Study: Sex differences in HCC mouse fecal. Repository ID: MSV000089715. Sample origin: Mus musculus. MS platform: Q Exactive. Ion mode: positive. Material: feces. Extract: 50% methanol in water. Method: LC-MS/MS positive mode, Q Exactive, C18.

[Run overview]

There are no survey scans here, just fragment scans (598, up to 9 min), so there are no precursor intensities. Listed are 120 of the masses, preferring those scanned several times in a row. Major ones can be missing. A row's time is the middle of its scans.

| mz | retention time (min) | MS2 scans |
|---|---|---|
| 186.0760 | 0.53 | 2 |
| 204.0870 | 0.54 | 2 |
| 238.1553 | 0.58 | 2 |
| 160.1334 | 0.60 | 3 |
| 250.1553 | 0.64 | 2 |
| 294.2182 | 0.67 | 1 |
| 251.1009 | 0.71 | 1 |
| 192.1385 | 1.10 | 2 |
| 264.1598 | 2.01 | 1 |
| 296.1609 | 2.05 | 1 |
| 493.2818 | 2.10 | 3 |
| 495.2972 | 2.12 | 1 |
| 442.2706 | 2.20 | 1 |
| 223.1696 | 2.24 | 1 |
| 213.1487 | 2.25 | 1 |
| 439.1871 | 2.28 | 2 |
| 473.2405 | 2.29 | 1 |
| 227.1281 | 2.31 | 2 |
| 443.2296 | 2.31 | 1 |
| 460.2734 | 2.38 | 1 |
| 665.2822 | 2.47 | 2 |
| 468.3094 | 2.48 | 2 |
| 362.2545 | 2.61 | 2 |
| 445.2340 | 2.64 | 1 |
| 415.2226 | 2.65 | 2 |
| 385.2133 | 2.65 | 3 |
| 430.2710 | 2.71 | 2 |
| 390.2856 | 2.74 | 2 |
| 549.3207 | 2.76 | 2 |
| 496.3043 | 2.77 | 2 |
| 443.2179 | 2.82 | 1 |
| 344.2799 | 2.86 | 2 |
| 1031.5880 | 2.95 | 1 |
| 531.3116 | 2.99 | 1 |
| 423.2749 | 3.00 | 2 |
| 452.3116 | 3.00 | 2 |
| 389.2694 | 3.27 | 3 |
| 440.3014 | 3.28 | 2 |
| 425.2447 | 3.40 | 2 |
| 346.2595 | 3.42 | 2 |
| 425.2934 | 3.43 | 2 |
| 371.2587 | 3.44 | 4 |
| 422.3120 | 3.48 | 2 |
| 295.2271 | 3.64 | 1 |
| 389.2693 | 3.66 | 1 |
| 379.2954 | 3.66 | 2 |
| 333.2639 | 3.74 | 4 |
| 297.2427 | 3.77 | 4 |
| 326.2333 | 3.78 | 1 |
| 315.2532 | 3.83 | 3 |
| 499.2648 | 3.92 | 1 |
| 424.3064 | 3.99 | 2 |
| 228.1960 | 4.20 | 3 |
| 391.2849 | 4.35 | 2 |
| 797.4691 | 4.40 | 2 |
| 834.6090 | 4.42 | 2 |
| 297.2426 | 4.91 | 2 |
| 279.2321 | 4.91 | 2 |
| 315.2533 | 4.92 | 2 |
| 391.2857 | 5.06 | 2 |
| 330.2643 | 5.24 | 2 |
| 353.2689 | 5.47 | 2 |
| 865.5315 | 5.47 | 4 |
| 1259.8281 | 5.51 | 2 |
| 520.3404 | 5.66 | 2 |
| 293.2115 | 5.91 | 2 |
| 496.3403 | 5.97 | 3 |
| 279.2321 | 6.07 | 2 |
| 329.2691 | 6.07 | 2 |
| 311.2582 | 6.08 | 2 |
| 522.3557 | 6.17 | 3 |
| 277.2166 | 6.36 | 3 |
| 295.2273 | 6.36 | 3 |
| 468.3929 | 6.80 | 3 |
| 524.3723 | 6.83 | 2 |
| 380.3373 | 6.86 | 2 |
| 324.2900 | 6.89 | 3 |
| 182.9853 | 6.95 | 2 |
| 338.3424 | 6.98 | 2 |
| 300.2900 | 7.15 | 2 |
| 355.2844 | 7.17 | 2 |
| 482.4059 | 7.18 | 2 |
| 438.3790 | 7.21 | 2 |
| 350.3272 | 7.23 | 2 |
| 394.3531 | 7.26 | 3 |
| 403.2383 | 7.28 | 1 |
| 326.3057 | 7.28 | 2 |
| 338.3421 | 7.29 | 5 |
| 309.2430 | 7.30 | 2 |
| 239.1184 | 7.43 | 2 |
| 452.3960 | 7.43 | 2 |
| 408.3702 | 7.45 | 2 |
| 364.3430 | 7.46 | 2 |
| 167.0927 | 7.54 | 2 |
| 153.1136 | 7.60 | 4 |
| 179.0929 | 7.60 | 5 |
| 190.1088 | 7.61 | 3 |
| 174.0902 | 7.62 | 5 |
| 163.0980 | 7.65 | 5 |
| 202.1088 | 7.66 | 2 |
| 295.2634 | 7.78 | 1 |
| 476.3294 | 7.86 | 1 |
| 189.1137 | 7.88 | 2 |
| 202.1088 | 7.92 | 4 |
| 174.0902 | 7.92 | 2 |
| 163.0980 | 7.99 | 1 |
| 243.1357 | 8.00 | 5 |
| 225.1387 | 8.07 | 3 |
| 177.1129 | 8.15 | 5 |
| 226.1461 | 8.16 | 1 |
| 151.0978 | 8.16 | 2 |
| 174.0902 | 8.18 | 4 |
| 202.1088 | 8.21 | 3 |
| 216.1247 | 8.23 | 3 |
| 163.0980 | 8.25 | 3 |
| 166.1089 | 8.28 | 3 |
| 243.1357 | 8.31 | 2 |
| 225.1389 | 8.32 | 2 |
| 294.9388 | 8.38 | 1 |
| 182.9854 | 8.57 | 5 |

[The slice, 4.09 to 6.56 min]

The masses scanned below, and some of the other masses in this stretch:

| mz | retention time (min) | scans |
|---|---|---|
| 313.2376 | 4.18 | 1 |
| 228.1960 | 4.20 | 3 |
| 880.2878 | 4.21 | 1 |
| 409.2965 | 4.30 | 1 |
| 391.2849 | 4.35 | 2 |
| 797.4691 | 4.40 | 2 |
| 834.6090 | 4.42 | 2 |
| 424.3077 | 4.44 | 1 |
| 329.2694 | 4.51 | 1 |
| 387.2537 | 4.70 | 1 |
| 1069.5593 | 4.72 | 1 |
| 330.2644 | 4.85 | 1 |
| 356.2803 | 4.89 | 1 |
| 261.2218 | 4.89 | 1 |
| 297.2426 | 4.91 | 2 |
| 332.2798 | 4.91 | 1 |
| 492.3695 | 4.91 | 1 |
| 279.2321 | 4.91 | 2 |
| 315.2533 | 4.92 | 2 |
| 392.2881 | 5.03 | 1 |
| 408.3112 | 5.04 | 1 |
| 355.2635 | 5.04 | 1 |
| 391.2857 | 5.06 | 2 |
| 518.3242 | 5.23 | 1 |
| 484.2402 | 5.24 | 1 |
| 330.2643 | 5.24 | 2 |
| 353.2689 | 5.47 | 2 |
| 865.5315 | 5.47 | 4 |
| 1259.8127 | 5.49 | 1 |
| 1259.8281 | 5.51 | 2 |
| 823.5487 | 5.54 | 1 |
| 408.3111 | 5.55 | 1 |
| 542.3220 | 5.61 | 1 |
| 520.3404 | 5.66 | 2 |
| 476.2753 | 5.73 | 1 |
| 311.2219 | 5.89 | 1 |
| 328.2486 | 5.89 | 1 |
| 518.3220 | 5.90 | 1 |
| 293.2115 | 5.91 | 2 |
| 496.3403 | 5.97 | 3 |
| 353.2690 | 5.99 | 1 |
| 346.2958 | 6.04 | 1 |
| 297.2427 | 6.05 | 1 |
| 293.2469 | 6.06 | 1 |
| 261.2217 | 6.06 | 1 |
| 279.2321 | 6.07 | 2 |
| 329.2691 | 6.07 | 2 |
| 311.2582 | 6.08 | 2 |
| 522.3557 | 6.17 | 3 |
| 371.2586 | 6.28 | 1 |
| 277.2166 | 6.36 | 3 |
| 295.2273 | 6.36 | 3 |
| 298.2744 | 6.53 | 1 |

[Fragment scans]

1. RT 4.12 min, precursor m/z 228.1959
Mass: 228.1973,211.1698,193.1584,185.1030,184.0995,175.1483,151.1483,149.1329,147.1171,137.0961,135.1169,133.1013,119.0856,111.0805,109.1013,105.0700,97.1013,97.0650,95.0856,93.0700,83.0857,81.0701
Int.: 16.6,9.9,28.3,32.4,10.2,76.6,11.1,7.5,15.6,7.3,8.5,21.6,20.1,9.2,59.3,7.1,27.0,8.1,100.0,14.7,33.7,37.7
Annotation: Ion formula C13H26NO2+; adduct and structure open. Likely class: Fatty Acyls.
Assigned peaks: 228.1973 C13H26NO2+ precursor; 211.1698 C13H23O2+ loss of NH3; 193.1584 C13H21O+ loss of H2O + NH3; 175.1483 C13H19+ loss of 2 H2O + NH3; 151.1483 C11H19+ loss of C2H7NO2; 149.1329 C11H17+; 147.1171 C11H15+; 135.1169 C10H15+; 133.1013 C10H13+; 119.0856 C9H11+; 111.0805 C7H11O+; 109.1013 C8H13+; 105.0700 C8H9+; 97.1013 C7H13+; 97.0650 C6H9O+; 95.0856 C7H11+; 93.0700 C7H9+; 83.0857 C6H11+; 81.0701 C6H9+

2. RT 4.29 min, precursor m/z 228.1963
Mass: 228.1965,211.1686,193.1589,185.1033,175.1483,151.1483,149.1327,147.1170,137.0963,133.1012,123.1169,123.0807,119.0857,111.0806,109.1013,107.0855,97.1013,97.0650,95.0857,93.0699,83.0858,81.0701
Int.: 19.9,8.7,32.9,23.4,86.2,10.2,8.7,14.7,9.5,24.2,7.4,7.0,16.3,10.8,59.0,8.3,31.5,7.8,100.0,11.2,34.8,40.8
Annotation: Ion formula C13H26NO2+; adduct and structure open. Likely class: Fatty Acyls.
Assigned peaks: 228.1965 C13H26NO2+ precursor; 211.1686 C13H23O2+ loss of NH3; 193.1589 C13H21O+ loss of H2O + NH3; 175.1483 C13H19+ loss of 2 H2O + NH3; 151.1483 C11H19+ loss of C2H7NO2; 149.1327 C11H17+; 147.1170 C11H15+; 133.1012 C10H13+; 123.1169 C9H15+; 123.0807 C8H11O+; 119.0857 C9H11+; 111.0806 C7H11O+; 109.1013 C8H13+; 107.0855 C8H11+; 97.1013 C7H13+; 97.0650 C6H9O+; 95.0857 C7H11+; 93.0699 C7H9+; 83.0858 C6H11+; 81.0701 C6H9+

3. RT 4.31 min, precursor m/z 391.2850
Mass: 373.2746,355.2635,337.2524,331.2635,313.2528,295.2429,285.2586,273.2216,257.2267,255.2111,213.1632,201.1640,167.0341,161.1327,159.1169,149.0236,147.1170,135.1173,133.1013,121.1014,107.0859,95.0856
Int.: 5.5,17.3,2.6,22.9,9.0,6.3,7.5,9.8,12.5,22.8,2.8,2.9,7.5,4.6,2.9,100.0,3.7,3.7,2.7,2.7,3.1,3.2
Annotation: Ion formula C24H39O4+; adduct and structure open. Likely class: Steroids and steroid derivatives.
Assigned peaks: 373.2746 C24H37O3+ loss of H2O; 355.2635 C24H35O2+ loss of 2 H2O; 331.2635 C22H35O2+ loss of C2H4O2; 313.2528 C22H33O+ loss of C2H6O3; 295.2429 C22H31+; 285.2586 C21H33+; 273.2216 C19H29O+; 257.2267 C19H29+; 255.2111 C19H27+; 167.0341 C8H7O4+; 161.1327 C12H17+; 149.0236 C8H5O3+

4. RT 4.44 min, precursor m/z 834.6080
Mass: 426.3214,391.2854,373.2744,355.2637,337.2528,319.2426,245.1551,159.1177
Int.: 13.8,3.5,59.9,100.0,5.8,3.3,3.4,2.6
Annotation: Ion formula C48H84NO10+; adduct and structure open.
Assigned peaks: 426.3214 C24H44NO5+; 373.2744 C24H37O3+; 355.2637 C24H35O2+; 337.2528 C24H33O+

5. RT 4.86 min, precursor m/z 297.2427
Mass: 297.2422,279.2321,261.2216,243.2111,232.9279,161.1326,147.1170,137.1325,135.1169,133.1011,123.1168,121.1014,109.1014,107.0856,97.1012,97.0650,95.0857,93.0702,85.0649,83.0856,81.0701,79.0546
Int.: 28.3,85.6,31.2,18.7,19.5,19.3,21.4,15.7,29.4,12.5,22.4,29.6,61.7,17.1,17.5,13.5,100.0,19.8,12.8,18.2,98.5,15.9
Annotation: Ion formula C18H33O3+; adduct and structure open.
Assigned peaks: 297.2422 C18H33O3+ precursor; 279.2321 C18H31O2+ loss of H2O; 261.2216 C18H29O+ loss of 2 H2O; 243.2111 C18H27+ loss of 3 H2O; 161.1326 C12H17+; 147.1170 C11H15+; 137.1325 C10H17+; 135.1169 C10H15+; 133.1011 C10H13+; 123.1168 C9H15+; 121.1014 C9H13+; 109.1014 C8H13+; 107.0856 C8H11+; 97.1012 C7H13+; 97.0650 C6H9O+; 95.0857 C7H11+; 93.0702 C7H9+; 85.0649 C5H9O+; 83.0856 C6H11+; 81.0701 C6H9+; 79.0546 C6H7+

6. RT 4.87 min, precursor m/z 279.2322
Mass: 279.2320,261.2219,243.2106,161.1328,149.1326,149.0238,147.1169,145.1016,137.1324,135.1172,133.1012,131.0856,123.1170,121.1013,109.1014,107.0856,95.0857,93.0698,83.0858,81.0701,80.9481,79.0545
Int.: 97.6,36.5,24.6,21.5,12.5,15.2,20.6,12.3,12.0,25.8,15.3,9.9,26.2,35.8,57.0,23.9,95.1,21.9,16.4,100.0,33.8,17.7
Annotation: Ion formula C18H31O2+; adduct and structure open. Likely class: Fatty Acyls. May be an in-source fragment.
Assigned peaks: 279.2320 C18H31O2+ precursor; 261.2219 C18H29O+ loss of H2O; 243.2106 C18H27+ loss of 2 H2O; 161.1328 C12H17+; 149.1326 C11H17+; 147.1169 C11H15+; 145.1016 C11H13+; 137.1324 C10H17+; 135.1172 C10H15+; 133.1012 C10H13+; 131.0856 C10H11+; 123.1170 C9H15+; 121.1013 C9H13+; 109.1014 C8H13+; 107.0856 C8H11+; 95.0857 C7H11+; 93.0698 C7H9+; 83.0858 C6H11+; 81.0701 C6H9+; 79.0545 C6H7+

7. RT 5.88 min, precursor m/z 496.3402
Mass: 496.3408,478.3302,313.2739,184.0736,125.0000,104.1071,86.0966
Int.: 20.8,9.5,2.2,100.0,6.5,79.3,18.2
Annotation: Level 3: LPC 16:0 | C24H50NO7P | [M+H]+.
Assigned peaks: 496.3408 C24H51NO7P+ precursor; 478.3302 C24H49NO6P+ loss of H2O; 184.0736 C5H15NO4P+; 125.0000 C2H6O4P+; 104.1071 C5H14NO+; 86.0966 C5H12N+

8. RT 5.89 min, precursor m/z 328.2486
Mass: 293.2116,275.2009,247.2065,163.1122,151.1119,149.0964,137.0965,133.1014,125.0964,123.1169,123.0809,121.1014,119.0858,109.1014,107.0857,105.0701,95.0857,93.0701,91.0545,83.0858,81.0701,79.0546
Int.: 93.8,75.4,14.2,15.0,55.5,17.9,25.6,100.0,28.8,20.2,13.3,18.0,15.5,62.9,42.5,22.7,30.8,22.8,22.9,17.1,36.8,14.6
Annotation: Ion formula C18H34NO4+; adduct and structure open.
Assigned peaks: 293.2116 C18H29O3+ loss of H2O + NH3; 275.2009 C18H27O2+ loss of 2 H2O + NH3; 247.2065 C17H27O+; 163.1122 C11H15O+; 151.1119 C10H15O+; 149.0964 C10H13O+; 137.0965 C9H13O+; 133.1014 C10H13+; 125.0964 C8H13O+; 123.1169 C9H15+; 123.0809 C8H11O+; 121.1014 C9H13+; 119.0858 C9H11+; 109.1014 C8H13+; 107.0857 C8H11+; 105.0701 C8H9+; 95.0857 C7H11+; 93.0701 C7H9+; 91.0545 C7H7+; 83.0858 C6H11+; 81.0701 C6H9+; 79.0546 C6H7+

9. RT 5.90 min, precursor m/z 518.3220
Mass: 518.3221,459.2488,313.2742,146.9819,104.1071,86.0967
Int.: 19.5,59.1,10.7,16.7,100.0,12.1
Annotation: Appears at about the same time as scan 7, and together they fit one molecule, C24H50NO7P, as [M+H]+ there and [M+Na]+ here. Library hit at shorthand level: LPC 16:0 | C24H50NO7P | [M+Na]+. Class: lysophosphatidylcholine.
Assigned peaks: 518.3221 C24H50NNaO7P+ precursor; 459.2488 C21H41NaO7P+ loss of C3H9N; 313.2742 C19H37O3+; 146.9819 C2H5NaO4P+; 104.1071 C5H14NO+; 86.0967 C5H12N+

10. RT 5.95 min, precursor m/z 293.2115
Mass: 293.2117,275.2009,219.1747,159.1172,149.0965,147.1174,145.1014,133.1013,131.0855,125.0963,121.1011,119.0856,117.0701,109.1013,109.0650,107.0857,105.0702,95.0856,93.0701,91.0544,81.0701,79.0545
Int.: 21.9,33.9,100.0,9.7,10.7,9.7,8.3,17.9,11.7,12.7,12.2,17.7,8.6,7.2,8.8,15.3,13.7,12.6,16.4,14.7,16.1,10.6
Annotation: Ion formula C18H29O3+; adduct and structure open.
Assigned peaks: 293.2117 C18H29O3+ precursor; 275.2009 C18H27O2+ loss of H2O; 219.1747 C15H23O+ loss of C3H6O2; 159.1172 C12H15+; 149.0965 C10H13O+; 147.1174 C11H15+; 145.1014 C11H13+; 133.1013 C10H13+; 131.0855 C10H11+; 125.0963 C8H13O+; 121.1011 C9H13+; 119.0856 C9H11+; 117.0701 C9H9+; 109.1013 C8H13+; 109.0650 C7H9O+; 107.0857 C8H11+; 105.0702 C8H9+; 95.0856 C7H11+; 93.0701 C7H9+; 91.0544 C7H7+; 81.0701 C6H9+; 79.0545 C6H7+

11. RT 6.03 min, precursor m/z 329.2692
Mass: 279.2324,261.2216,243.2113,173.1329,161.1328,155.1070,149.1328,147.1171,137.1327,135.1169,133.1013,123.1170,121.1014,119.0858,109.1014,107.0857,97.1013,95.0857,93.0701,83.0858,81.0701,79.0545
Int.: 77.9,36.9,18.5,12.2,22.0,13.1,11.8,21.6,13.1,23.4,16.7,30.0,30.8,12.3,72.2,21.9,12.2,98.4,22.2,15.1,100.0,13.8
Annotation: A weak lead: FA 18:1;O2 methyl ester, C19H36O4, [M+H]+.
Assigned peaks: 279.2324 C18H31O2+; 261.2216 C18H29O+; 243.2113 C18H27+; 173.1329 C13H17+; 161.1328 C12H17+; 155.1070 C9H15O2+; 149.1328 C11H17+; 147.1171 C11H15+; 137.1327 C10H17+; 135.1169 C10H15+; 133.1013 C10H13+; 123.1170 C9H15+; 121.1014 C9H13+; 119.0858 C9H11+; 109.1014 C8H13+; 107.0857 C8H11+; 97.1013 C7H13+; 95.0857 C7H11+; 93.0701 C7H9+; 83.0858 C6H11+; 81.0701 C6H9+; 79.0545 C6H7+

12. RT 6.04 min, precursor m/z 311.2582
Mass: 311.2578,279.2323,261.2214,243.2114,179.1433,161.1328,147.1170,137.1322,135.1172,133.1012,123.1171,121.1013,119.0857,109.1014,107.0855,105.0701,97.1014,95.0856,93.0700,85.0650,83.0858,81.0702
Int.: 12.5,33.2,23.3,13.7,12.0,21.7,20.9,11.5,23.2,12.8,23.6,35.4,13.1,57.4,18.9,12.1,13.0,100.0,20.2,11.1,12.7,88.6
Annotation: Appears at about the same time as scan 11, and the two masses fit one molecule, C19H36O4, as [M+H]+ there and [M+H-H2O]+ here. So this ion is probably C19H35O3+.
Assigned peaks: 311.2578 C19H35O3+ precursor; 279.2323 C18H31O2+ loss of CH4O; 261.2214 C18H29O+; 243.2114 C18H27+; 179.1433 C12H19O+; 161.1328 C12H17+; 147.1170 C11H15+; 137.1322 C10H17+; 135.1172 C10H15+; 133.1012 C10H13+; 123.1171 C9H15+; 121.1013 C9H13+; 119.0857 C9H11+; 109.1014 C8H13+; 107.0855 C8H11+; 105.0701 C8H9+; 97.1014 C7H13+; 95.0856 C7H11+; 93.0700 C7H9+; 85.0650 C5H9O+; 83.0858 C6H11+; 81.0702 C6H9+

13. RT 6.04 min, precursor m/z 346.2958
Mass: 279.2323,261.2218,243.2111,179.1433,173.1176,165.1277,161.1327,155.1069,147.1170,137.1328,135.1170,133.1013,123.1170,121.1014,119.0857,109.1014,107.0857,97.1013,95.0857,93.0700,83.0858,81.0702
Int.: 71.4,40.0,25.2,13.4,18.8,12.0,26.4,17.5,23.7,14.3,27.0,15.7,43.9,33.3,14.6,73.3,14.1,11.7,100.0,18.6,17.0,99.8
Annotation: Comes out with scan 11, and the two masses fit one molecule, C19H36O4, as [M+H]+ there and [M+NH4]+ here. That would make the ion C19H40NO4+.
Assigned peaks: 279.2323 C18H31O2+; 261.2218 C18H29O+; 243.2111 C18H27+; 179.1433 C12H19O+; 173.1176 C9H17O3+; 165.1277 C11H17O+; 161.1327 C12H17+; 155.1069 C9H15O2+; 147.1170 C11H15+; 137.1328 C10H17+; 135.1170 C10H15+; 133.1013 C10H13+; 123.1170 C9H15+; 121.1014 C9H13+; 119.0857 C9H11+; 109.1014 C8H13+; 107.0857 C8H11+; 97.1013 C7H13+; 95.0857 C7H11+; 93.0700 C7H9+; 83.0858 C6H11+; 81.0702 C6H9+

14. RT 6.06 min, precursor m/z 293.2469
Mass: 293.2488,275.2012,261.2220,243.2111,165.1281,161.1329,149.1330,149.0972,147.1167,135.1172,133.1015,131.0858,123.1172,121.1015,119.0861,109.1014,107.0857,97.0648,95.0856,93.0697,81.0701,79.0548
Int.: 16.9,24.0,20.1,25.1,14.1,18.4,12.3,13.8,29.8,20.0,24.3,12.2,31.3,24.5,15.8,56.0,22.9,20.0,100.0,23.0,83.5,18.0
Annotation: Comes out with scan 11, and the two masses fit one molecule, C19H36O4, as [M+H]+ there and [M+H-2H2O]+ here. So this ion is probably C19H33O2+.
Assigned peaks: 293.2488 C19H33O2+ precursor; 261.2220 C18H29O+ loss of CH4O; 243.2111 C18H27+; 165.1281 C11H17O+; 161.1329 C12H17+; 149.1330 C11H17+; 149.0972 C10H13O+; 147.1167 C11H15+; 135.1172 C10H15+; 133.1015 C10H13+; 131.0858 C10H11+; 123.1172 C9H15+; 121.1015 C9H13+; 119.0861 C9H11+; 109.1014 C8H13+; 107.0857 C8H11+; 97.0648 C6H9O+; 95.0856 C7H11+; 93.0697 C7H9+; 81.0701 C6H9+; 79.0548 C6H7+

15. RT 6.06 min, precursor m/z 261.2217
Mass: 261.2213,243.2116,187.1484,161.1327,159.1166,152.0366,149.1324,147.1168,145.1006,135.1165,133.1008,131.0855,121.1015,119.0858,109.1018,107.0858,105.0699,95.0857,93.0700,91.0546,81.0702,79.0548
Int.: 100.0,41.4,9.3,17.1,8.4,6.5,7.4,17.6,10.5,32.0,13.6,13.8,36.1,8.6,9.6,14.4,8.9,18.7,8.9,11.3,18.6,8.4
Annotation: Ion formula C18H29O+; adduct and structure open.
Assigned peaks: 261.2213 C18H29O+ precursor; 243.2116 C18H27+ loss of H2O; 187.1484 C14H19+ loss of C4H10O; 161.1327 C12H17+; 159.1166 C12H15+; 149.1324 C11H17+; 147.1168 C11H15+; 145.1006 C11H13+; 135.1165 C10H15+; 133.1008 C10H13+; 131.0855 C10H11+; 121.1015 C9H13+; 119.0858 C9H11+; 109.1018 C8H13+; 107.0858 C8H11+; 105.0699 C8H9+; 95.0857 C7H11+; 93.0700 C7H9+; 91.0546 C7H7+; 81.0702 C6H9+; 79.0548 C6H7+

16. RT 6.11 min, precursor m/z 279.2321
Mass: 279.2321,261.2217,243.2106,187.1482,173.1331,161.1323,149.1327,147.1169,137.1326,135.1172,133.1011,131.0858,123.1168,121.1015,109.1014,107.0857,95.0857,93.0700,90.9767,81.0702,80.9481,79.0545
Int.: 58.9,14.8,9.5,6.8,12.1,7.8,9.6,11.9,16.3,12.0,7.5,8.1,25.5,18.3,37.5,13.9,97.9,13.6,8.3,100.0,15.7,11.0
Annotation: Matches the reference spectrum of FA 18:3: C18H30O2, ion [M+H]+. Compound class: fatty acid.
Assigned peaks: 279.2321 C18H31O2+ precursor; 261.2217 C18H29O+ loss of H2O; 243.2106 C18H27+ loss of 2 H2O; 161.1323 C12H17+; 149.1327 C11H17+; 147.1169 C11H15+; 137.1326 C10H17+; 135.1172 C10H15+; 133.1011 C10H13+; 131.0858 C10H11+; 123.1168 C9H15+; 121.1015 C9H13+; 109.1014 C8H13+; 107.0857 C8H11+; 95.0857 C7H11+; 93.0700 C7H9+; 81.0702 C6H9+; 79.0545 C6H7+

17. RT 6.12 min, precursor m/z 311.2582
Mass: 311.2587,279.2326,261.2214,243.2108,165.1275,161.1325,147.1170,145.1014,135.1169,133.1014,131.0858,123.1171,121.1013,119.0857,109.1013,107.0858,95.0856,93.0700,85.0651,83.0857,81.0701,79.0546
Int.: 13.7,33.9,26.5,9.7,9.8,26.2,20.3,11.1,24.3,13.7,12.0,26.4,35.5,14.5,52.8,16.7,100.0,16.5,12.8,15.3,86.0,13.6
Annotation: Appears at about the same time as scan 11, and together they fit one molecule, C19H36O4, as [M+H]+ there and [M+H-H2O]+ here. That would make the ion C19H35O3+.
Assigned peaks: 311.2587 C19H35O3+ precursor; 279.2326 C18H31O2+ loss of CH4O; 261.2214 C18H29O+; 243.2108 C18H27+; 165.1275 C11H17O+; 161.1325 C12H17+; 147.1170 C11H15+; 145.1014 C11H13+; 135.1169 C10H15+; 133.1014 C10H13+; 131.0858 C10H11+; 123.1171 C9H15+; 121.1013 C9H13+; 119.0857 C9H11+; 109.1013 C8H13+; 107.0858 C8H11+; 95.0856 C7H11+; 93.0700 C7H9+; 85.0651 C5H9O+; 83.0857 C6H11+; 81.0701 C6H9+; 79.0546 C6H7+

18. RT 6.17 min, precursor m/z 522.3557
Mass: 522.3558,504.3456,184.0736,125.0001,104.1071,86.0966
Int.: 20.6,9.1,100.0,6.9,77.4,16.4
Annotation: Level 3: LPC 18:1 | C26H52NO7P | [M+H]+. The chain is known only by its carbons and double bonds.
Assigned peaks: 522.3558 C26H53NO7P+ precursor; 504.3456 C26H51NO6P+ loss of H2O; 184.0736 C5H15NO4P+; 125.0001 C2H6O4P+; 104.1071 C5H14NO+; 86.0966 C5H12N+

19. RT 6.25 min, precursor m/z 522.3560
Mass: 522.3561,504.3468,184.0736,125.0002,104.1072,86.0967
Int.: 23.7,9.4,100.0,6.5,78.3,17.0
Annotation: LPC 18:1, C26H52NO7P, [M+H]+; lysophosphatidylcholine by its class-specific fragments.
Assigned peaks: 522.3561 C26H53NO7P+ precursor; 504.3468 C26H51NO6P+ loss of H2O; 184.0736 C5H15NO4P+; 125.0002 C2H6O4P+; 104.1072 C5H14NO+; 86.0967 C5H12N+

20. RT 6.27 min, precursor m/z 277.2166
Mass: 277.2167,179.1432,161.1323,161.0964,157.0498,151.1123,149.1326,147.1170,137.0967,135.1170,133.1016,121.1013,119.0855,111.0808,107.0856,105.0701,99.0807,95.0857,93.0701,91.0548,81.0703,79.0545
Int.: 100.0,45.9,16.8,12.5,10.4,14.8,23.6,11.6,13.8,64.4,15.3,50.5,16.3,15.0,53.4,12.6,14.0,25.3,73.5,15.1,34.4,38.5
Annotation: Ion formula C18H29O2+; adduct and structure open.
Assigned peaks: 277.2167 C18H29O2+ precursor; 179.1432 C12H19O+ loss of C6H10O; 161.1323 C12H17+; 161.0964 C11H13O+; 151.1123 C10H15O+; 149.1326 C11H17+; 147.1170 C11H15+; 137.0967 C9H13O+; 135.1170 C10H15+; 133.1016 C10H13+; 121.1013 C9H13+; 119.0855 C9H11+; 111.0808 C7H11O+; 107.0856 C8H11+; 105.0701 C8H9+; 99.0807 C6H11O+; 95.0857 C7H11+; 93.0701 C7H9+; 91.0548 C7H7+; 81.0703 C6H9+; 79.0545 C6H7+

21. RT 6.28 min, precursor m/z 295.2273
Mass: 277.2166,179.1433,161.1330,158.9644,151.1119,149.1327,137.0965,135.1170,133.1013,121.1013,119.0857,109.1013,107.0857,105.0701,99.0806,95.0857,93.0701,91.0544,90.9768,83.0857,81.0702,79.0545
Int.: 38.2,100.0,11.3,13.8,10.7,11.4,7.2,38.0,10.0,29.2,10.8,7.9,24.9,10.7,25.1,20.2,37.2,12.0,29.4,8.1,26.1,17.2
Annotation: C18H31O3+; most likely C18H30O3 as [M+H]+. No structure assigned.
Assigned peaks: 277.2166 C18H29O2+ loss of H2O; 179.1433 C12H19O+; 161.1330 C12H17+; 151.1119 C10H15O+; 149.1327 C11H17+; 137.0965 C9H13O+; 135.1170 C10H15+; 133.1013 C10H13+; 121.1013 C9H13+; 119.0857 C9H11+; 109.1013 C8H13+; 107.0857 C8H11+; 105.0701 C8H9+; 99.0806 C6H11O+; 95.0857 C7H11+; 93.0701 C7H9+; 91.0544 C7H7+; 83.0857 C6H11+; 81.0702 C6H9+; 79.0545 C6H7+

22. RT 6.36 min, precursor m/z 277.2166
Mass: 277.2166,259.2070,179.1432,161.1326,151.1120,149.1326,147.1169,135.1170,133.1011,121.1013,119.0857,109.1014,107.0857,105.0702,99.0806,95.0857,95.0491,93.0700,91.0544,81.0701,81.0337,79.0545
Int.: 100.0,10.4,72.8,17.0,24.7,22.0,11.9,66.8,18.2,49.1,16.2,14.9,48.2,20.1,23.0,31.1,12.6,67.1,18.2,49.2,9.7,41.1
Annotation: Appears at about the same time as scan 21, and together they fit one molecule, C18H30O3, as [M+H]+ there and [M+H-H2O]+ here. The ion is then C18H29O2+.
Assigned peaks: 277.2166 C18H29O2+ precursor; 259.2070 C18H27O+ loss of H2O; 179.1432 C12H19O+ loss of C6H10O; 161.1326 C12H17+; 151.1120 C10H15O+; 149.1326 C11H17+; 147.1169 C11H15+; 135.1170 C10H15+; 133.1011 C10H13+; 121.1013 C9H13+; 119.0857 C9H11+; 109.1014 C8H13+; 107.0857 C8H11+; 105.0702 C8H9+; 99.0806 C6H11O+; 95.0857 C7H11+; 95.0491 C6H7O+; 93.0700 C7H9+; 91.0544 C7H7+; 81.0701 C6H9+; 81.0337 C5H5O+; 79.0545 C6H7+

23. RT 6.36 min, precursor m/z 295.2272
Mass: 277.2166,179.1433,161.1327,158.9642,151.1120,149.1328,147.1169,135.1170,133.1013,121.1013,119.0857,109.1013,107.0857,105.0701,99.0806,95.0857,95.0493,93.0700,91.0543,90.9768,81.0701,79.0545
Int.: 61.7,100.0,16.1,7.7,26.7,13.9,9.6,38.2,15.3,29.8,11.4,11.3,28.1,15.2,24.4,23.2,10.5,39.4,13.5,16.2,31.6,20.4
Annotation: Lipid FA 18:3;O (C18H30O3, [M+H]+), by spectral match. Class: fatty acid.
Assigned peaks: 277.2166 C18H29O2+ loss of H2O; 179.1433 C12H19O+; 161.1327 C12H17+; 151.1120 C10H15O+; 149.1328 C11H17+; 147.1169 C11H15+; 135.1170 C10H15+; 133.1013 C10H13+; 121.1013 C9H13+; 119.0857 C9H11+; 109.1013 C8H13+; 107.0857 C8H11+; 105.0701 C8H9+; 99.0806 C6H11O+; 95.0857 C7H11+; 93.0700 C7H9+; 91.0543 C7H7+; 81.0701 C6H9+; 79.0545 C6H7+

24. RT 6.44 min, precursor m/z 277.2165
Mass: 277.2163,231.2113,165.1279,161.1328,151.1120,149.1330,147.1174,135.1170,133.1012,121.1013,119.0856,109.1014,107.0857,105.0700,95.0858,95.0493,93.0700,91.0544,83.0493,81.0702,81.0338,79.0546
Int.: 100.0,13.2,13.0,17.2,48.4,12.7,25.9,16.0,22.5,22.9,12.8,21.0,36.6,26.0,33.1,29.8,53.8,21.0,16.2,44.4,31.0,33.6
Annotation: Appears at about the same time as scan 23, and together they fit one molecule, C18H30O3, as [M+H]+ there and [M+H-H2O]+ here. The ion is then C18H29O2+.
Assigned peaks: 277.2163 C18H29O2+ precursor; 231.2113 C17H27+ loss of CH2O2; 165.1279 C11H17O+; 161.1328 C12H17+; 151.1120 C10H15O+; 149.1330 C11H17+; 147.1174 C11H15+; 135.1170 C10H15+; 133.1012 C10H13+; 121.1013 C9H13+; 119.0856 C9H11+; 109.1014 C8H13+; 107.0857 C8H11+; 105.0700 C8H9+; 95.0858 C7H11+; 95.0493 C6H7O+; 93.0700 C7H9+; 91.0544 C7H7+; 83.0493 C5H7O+; 81.0702 C6H9+; 81.0338 C5H5O+; 79.0546 C6H7+

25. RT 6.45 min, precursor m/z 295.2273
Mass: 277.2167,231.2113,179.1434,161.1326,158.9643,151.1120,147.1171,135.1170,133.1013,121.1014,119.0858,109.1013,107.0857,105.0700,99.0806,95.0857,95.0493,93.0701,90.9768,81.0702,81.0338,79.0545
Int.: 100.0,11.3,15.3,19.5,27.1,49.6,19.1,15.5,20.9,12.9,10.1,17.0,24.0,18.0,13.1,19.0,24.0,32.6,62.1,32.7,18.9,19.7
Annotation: Ion formula C18H31O3+; adduct and structure open.
Assigned peaks: 277.2167 C18H29O2+ loss of H2O; 231.2113 C17H27+ loss of CH2O2 + H2O; 179.1434 C12H19O+; 161.1326 C12H17+; 151.1120 C10H15O+; 147.1171 C11H15+; 135.1170 C10H15+; 133.1013 C10H13+; 121.1014 C9H13+; 119.0858 C9H11+; 109.1013 C8H13+; 107.0857 C8H11+; 105.0700 C8H9+; 99.0806 C6H11O+; 95.0857 C7H11+; 95.0493 C6H7O+; 93.0701 C7H9+; 81.0702 C6H9+; 81.0338 C5H5O+; 79.0545 C6H7+

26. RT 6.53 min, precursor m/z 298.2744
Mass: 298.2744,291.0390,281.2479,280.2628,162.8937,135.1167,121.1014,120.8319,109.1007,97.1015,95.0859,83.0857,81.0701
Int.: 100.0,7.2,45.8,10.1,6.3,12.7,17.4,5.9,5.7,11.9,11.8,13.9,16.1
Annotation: Ion formula C18H36NO2+; adduct and structure open. Likely class: Organonitrogen compounds.
Assigned peaks: 298.2744 C18H36NO2+ precursor; 281.2479 C18H33O2+ loss of NH3; 135.1167 C10H15+; 121.1014 C9H13+; 109.1007 C8H13+; 97.1015 C7H13+; 95.0859 C7H11+; 83.0857 C6H11+; 81.0701 C6H9+

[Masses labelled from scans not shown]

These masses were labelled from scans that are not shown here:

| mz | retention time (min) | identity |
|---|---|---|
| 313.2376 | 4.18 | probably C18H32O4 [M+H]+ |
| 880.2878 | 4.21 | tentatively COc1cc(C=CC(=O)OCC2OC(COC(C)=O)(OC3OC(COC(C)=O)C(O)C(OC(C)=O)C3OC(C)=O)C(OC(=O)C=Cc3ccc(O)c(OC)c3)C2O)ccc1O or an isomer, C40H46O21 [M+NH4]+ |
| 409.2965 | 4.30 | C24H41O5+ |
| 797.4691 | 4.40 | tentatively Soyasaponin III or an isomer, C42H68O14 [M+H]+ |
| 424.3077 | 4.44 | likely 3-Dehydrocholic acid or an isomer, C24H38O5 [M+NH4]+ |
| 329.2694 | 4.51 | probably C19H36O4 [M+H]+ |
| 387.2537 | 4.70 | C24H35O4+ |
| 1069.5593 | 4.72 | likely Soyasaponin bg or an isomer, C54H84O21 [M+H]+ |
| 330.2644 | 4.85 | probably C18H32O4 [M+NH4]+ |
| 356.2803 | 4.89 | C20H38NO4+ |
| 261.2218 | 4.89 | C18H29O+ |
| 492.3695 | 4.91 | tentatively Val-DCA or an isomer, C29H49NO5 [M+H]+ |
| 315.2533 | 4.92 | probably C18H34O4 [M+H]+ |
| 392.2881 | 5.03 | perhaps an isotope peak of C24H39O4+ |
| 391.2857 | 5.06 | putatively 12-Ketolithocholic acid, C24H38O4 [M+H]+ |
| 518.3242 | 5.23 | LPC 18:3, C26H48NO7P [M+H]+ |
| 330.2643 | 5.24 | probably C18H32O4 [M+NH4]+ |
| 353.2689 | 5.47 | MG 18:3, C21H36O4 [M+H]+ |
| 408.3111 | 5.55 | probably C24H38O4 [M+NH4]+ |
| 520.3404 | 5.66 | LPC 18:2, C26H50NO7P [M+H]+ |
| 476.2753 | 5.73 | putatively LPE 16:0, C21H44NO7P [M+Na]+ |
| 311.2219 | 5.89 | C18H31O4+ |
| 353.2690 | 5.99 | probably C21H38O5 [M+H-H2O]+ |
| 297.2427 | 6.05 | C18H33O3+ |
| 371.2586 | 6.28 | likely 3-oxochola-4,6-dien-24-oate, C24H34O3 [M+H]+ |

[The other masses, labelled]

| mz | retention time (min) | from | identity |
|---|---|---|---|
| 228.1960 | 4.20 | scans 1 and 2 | C13H26NO2+ |
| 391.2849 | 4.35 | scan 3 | C24H39O4+ |
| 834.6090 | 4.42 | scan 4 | C48H84NO10+ |
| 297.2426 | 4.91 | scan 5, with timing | probably [M+H-H2O]+ of the molecule that gives 315.2533 (C18H34O4) |
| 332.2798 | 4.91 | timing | probably [M+NH4]+ of the molecule that gives 315.2533 (C18H34O4) |
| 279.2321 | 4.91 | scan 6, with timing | probably [M+H-2H2O]+ of the molecule that gives 315.2533 (C18H34O4) |
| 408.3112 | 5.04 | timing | probably [M+NH4]+ of the molecule that gives 391.2857 (putatively 12-Ketolithocholic acid) |
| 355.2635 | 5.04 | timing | probably [M+H-2H2O]+ of the molecule that gives 391.2857 (putatively 12-Ketolithocholic acid) |
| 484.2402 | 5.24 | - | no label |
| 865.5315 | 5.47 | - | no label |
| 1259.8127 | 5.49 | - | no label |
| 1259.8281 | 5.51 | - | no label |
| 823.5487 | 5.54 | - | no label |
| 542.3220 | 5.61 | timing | probably [M+Na]+ of the molecule that gives 520.3404 (LPC 18:2) |
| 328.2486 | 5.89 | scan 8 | C18H34NO4+ |
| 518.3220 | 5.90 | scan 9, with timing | probably [M+Na]+ of the molecule that gives 496.3403 (LPC 16:0) |
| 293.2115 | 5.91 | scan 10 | C18H29O3+ |
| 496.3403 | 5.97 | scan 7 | LPC 16:0, C24H50NO7P [M+H]+ |
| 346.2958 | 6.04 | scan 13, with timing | probably [M+NH4]+ of the molecule that gives 329.2691 (tentatively FA 18:1;O2 methyl ester) |
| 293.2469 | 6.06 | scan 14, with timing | probably [M+H-2H2O]+ of the molecule that gives 329.2691 (tentatively FA 18:1;O2 methyl ester) |
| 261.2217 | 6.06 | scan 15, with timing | probably [M+H-H2O]+ of the molecule that gives 279.2321 (putatively FA 18:3) |
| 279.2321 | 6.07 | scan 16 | putatively FA 18:3, C18H30O2 [M+H]+ |
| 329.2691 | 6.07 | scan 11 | tentatively FA 18:1;O2 methyl ester, C19H36O4 [M+H]+ |
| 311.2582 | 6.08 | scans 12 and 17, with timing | probably [M+H-H2O]+ of the molecule that gives 329.2691 (tentatively FA 18:1;O2 methyl ester) |
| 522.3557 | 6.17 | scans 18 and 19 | LPC 18:1, C26H52NO7P [M+H]+ |
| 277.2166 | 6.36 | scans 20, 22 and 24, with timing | probably [M+H-H2O]+ of the molecule that gives 295.2273 (putatively FA 18:3;O) |
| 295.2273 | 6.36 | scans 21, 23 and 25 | putatively FA 18:3;O, C18H30O3 [M+H]+ |
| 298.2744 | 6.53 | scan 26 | C18H36NO2+ |

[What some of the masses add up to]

- At 4.92 min, 4 masses probably come from one molecule, C18H34O4: 315.2533 [M+H]+, 332.2798 [M+NH4]+, 297.2426 [M+H-H2O]+ and 279.2321 [M+H-2H2O]+.
- At 5.06 min, 3 masses probably come from one molecule, putatively 12-Ketolithocholic acid (C24H38O4): 391.2857 [M+H]+, 408.3112 [M+NH4]+ and 355.2635 [M+H-2H2O]+.
- At 5.66 min, 2 masses probably come from one molecule, LPC 18:2 (C26H50NO7P): 520.3404 [M+H]+ and 542.3220 [M+Na]+.
- At 5.97 min, 2 masses probably come from one molecule, LPC 16:0 (C24H50NO7P): 496.3403 [M+H]+ and 518.3220 [M+Na]+.
- At 6.07 min, 2 masses probably come from one molecule, putatively FA 18:3 (C18H30O2): 279.2321 [M+H]+ and 261.2217 [M+H-H2O]+.
- At 6.07 min, 4 masses probably come from one molecule, tentatively FA 18:1;O2 methyl ester (C19H36O4): 329.2691 [M+H]+, 346.2958 [M+NH4]+, 311.2582 [M+H-H2O]+ and 293.2469 [M+H-2H2O]+.
- At 6.36 min, 2 masses probably come from one molecule, putatively FA 18:3;O (C18H30O3): 295.2273 [M+H]+ and 277.2166 [M+H-H2O]+.